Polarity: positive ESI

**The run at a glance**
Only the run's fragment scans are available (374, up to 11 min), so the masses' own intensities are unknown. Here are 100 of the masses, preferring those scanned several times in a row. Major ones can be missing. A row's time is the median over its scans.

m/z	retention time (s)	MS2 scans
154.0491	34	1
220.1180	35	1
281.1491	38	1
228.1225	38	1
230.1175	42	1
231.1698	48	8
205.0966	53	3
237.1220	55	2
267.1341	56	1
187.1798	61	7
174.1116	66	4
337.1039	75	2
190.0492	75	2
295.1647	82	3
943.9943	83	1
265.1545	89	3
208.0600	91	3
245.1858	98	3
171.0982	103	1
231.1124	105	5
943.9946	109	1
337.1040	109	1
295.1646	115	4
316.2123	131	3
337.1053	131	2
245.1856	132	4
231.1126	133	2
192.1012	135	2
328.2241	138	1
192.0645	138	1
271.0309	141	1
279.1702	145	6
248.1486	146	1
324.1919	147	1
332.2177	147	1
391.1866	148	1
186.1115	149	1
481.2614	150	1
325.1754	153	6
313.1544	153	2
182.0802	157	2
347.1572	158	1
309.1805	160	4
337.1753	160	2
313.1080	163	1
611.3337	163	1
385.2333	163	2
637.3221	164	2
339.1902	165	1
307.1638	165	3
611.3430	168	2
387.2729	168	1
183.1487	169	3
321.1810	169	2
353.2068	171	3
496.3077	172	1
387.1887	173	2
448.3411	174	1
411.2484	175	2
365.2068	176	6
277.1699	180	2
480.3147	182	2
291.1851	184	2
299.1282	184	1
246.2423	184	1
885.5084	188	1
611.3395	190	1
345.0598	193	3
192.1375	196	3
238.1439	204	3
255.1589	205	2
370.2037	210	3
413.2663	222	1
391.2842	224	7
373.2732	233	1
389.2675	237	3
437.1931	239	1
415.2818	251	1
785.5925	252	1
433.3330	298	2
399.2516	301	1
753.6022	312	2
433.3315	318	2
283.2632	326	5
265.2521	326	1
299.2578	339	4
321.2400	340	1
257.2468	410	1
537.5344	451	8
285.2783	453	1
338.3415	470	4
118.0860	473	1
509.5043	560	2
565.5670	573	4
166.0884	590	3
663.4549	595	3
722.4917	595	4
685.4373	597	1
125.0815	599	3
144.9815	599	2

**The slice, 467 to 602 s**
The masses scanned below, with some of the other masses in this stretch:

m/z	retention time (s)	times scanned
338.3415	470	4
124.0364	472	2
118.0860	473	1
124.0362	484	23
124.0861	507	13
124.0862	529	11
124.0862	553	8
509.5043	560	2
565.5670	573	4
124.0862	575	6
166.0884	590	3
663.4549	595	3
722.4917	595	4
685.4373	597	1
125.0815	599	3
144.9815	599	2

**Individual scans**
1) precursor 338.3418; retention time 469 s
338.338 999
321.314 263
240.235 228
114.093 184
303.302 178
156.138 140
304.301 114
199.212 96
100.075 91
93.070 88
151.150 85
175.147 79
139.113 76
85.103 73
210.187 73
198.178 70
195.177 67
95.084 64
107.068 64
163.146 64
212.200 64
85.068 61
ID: Mass differences fit NH3 to 321.314. By mass alone: 93.070 C7H9+.

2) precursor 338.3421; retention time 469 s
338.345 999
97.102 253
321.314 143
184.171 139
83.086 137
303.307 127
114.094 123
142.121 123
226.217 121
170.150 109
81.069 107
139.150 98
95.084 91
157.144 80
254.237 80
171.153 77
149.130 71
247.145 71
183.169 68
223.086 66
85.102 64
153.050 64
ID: Mass differences fit NH3 to 321.314. By mass alone: 97.102 C7H13+, 83.086 C6H11+, 81.069 C6H9+.

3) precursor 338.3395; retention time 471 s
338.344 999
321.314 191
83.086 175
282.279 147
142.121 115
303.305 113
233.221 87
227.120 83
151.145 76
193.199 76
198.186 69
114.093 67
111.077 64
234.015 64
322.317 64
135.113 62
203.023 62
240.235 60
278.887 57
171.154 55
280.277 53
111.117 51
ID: Ion formula C22H44NO+; adduct and structure open. A better scan would help confirm this.

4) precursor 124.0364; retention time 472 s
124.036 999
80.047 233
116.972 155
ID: Ion formula probably C4H7NNaO2+. A better scan would help confirm this.
Fragment ions:
- 124.036: C4H7NNaO2+ (precursor)
- 80.047: C3H7NNa+ (CO2 lost)

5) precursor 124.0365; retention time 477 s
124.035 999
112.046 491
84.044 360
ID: Ion formula probably C4H7NNaO2+. A better scan would help confirm this.

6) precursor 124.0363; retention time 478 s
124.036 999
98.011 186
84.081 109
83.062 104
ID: Ion formula probably C4H7NNaO2+. A better scan would help confirm this.

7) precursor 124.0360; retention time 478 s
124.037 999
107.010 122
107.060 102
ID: Ion formula probably C4H7NNaO2+. A better scan would help confirm this.
Fragment ions:
- 124.037: C4H7NNaO2+ (precursor)
- 107.010: C4H4NaO2+ (NH3 lost)

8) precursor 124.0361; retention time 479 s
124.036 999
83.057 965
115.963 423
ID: Ion formula probably C4H7NNaO2+. A better scan would help confirm this.

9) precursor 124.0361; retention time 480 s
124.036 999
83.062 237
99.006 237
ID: Ion formula probably C4H7NNaO2+. A better scan would help confirm this.

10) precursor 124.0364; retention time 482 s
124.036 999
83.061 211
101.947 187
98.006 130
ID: Ion formula probably C4H7NNaO2+. A better scan would help confirm this.

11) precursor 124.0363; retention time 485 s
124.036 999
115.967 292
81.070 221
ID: Ion formula probably C4H7NNaO2+. A better scan would help confirm this.

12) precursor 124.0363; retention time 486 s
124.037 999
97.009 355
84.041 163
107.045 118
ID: Ion formula probably C4H7NNaO2+. A better scan would help confirm this.

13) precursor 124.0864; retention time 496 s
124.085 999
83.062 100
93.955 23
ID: Ion formula C6H10N3+; adduct and structure open. A better scan would help confirm this.

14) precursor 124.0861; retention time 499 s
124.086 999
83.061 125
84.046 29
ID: Ion formula C6H10N3+; adduct and structure open. A better scan would help confirm this.
Fragment ions:
- 124.086: C6H10N3+ (precursor)
- 83.061: C4H7N2+ (C2H3N lost)

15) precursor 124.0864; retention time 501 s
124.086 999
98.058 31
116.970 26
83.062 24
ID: Ion formula probably C6H10N3+.

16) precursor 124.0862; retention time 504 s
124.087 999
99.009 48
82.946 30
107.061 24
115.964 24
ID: Ion formula C6H10N3+; adduct and structure open. A better scan would help confirm this.

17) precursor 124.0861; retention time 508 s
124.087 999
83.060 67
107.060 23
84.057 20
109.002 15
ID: Ion formula C6H10N3+; adduct and structure open. A better scan would help confirm this.
Fragment ions:
- 124.087: C6H10N3+ (precursor)
- 107.060: C6H7N2+ (NH3 lost)
- 83.060: C4H7N2+ (C2H3N lost)

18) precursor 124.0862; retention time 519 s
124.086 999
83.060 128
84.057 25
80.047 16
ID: Ion formula probably C6H10N3+. A better scan would help confirm this.
Fragment ions:
- 124.086: C6H10N3+ (precursor)
- 83.060: C4H7N2+ (C2H3N lost)

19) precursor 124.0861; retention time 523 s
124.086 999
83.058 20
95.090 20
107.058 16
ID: Ion formula C6H10N3+; adduct and structure open. A better scan would help confirm this.

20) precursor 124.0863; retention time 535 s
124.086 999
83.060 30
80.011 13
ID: Ion formula C6H10N3+; adduct and structure open. A better scan would help confirm this.
Fragment ions:
- 124.086: C6H10N3+ (precursor)
- 83.060: C4H7N2+ (C2H3N lost)

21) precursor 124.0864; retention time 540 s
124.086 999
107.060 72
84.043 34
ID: C6H10N3+; most likely C6H9N3 as [M+H]+. No structure assigned. Class: Diazines. A better scan would help confirm this.
Fragment ions:
- 124.086: C6H10N3+ (precursor)
- 107.060: C6H7N2+ (NH3 lost)
Structure candidates for C6H9N3 [M+H]+, most likely first:
- 2-amino-4,6-dimethylpyrimidine, Cc1cc(C)nc(N)n1, p=0.34
- 2,5-dimethylpyrimidin-4-amine, Cc1ncc(C)c(N)n1, p=0.16
- other, p=0.50

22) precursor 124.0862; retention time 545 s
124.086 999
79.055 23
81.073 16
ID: Ion formula C6H10N3+; adduct and structure open. A better scan would help confirm this.

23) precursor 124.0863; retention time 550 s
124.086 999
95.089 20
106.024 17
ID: Ion formula C6H10N3+; adduct and structure open. A better scan would help confirm this.

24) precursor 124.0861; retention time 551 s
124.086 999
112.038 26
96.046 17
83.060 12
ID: Ion formula C6H10N3+; adduct and structure open. A better scan would help confirm this.

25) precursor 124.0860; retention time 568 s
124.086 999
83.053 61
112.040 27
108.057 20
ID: Ion formula C6H10N3+; adduct and structure open. A better scan would help confirm this.

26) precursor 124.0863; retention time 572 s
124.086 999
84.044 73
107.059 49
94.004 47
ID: Ion formula C6H10N3+; adduct and structure open. A better scan would help confirm this.

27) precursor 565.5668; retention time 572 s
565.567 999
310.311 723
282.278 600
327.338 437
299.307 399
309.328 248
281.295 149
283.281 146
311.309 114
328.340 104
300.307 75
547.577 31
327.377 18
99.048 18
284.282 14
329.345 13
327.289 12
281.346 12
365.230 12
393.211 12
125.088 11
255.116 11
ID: [M+H]+ of C36H72N2O2; probably N-[2-(hexadecanoylamino)ethyl]octadecanamide, CCCCCCCCCCCCCCCCCC(=O)NCCNC(=O)CCCCCCCCCCCCCCC or a near isomer.
Fragment ions:
- 565.567: C36H73N2O2+ (precursor)
- 327.338: C20H43N2O+
- 310.311: C20H40NO+
- 309.328: C20H41N2+
- 299.307: C18H39N2O+
- 282.278: C18H36NO+
- 281.295: C18H37N2+

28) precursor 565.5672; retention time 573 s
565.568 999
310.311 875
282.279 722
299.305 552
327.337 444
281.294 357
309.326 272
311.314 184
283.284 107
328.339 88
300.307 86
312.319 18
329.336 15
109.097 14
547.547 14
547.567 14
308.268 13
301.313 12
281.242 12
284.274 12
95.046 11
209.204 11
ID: [M+H]+ of C36H72N2O2; probably N-[2-(hexadecanoylamino)ethyl]octadecanamide, CCCCCCCCCCCCCCCCCC(=O)NCCNC(=O)CCCCCCCCCCCCCCC or a near isomer. Class: Fatty Acyls.
Fragment ions:
- 565.568: C36H73N2O2+ (precursor)
- 327.337: C20H43N2O+
- 310.311: C20H40NO+
- 309.326: C20H41N2+
- 299.305: C18H39N2O+
- 282.279: C18H36NO+
- 281.294: C18H37N2+

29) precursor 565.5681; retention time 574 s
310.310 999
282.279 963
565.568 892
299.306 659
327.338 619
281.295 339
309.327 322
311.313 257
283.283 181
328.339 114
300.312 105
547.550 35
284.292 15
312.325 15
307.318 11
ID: [M+H]+ of C36H72N2O2; probably N-[2-(hexadecanoylamino)ethyl]octadecanamide, CCCCCCCCCCCCCCCCCC(=O)NCCNC(=O)CCCCCCCCCCCCCCC or a near isomer.
Fragment ions:
- 565.568: C36H73N2O2+ (precursor)
- 327.338: C20H43N2O+
- 310.310: C20H40NO+
- 309.327: C20H41N2+
- 299.306: C18H39N2O+
- 282.279: C18H36NO+
- 281.295: C18H37N2+

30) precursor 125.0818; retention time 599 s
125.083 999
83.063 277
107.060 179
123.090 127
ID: Ion formula probably C5H9N4+. A better scan would help confirm this.

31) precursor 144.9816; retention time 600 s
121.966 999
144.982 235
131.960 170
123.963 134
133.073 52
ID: Likely inorganic or metal-containing ion.

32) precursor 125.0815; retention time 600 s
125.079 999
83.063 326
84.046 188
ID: Ion formula probably C5H9N4+. A better scan would help confirm this.

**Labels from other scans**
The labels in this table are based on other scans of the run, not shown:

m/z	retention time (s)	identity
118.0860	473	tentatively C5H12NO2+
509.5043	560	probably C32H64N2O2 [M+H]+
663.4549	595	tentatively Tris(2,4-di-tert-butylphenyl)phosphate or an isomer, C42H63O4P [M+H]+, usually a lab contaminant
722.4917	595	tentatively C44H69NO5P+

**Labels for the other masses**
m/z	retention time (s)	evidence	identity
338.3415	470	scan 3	probably C22H44NO+
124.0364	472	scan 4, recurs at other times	tentatively C4H7NNaO2+ (perhaps background, or a peak's tail)
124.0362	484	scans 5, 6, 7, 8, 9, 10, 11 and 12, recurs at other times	tentatively C4H7NNaO2+ (perhaps background, or a peak's tail)
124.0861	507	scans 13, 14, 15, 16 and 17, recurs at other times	probably C6H10N3+ (perhaps background, or a peak's tail)
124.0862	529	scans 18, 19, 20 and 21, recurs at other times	probably C6H9N3 [M+H]+ (perhaps background, or a peak's tail)
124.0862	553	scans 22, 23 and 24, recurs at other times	probably C6H10N3+ (perhaps background, or a peak's tail)
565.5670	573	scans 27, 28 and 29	likely N-[2-(hexadecanoylamino)ethyl]octadecanamide or an isomer, C36H72N2O2 [M+H]+, usually a lab contaminant
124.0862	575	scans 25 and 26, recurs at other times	probably C6H10N3+ (perhaps background, or a peak's tail)
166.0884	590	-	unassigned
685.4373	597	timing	probably [M+Na]+ of the molecule that gives 663.4549 (tentatively Tris(2,4-di-tert-butylphenyl)phosphate or an isomer), usually a lab contaminant
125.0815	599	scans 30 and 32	tentatively C5H9N4+
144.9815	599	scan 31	probably an inorganic or metal-containing ion

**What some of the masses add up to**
- At 595 s, 2 masses probably come from one molecule, tentatively Tris(2,4-di-tert-butylphenyl)phosphate or an isomer (C42H63O4P), usually a lab contaminant: 663.4549 [M+H]+ and 685.4373 [M+Na]+.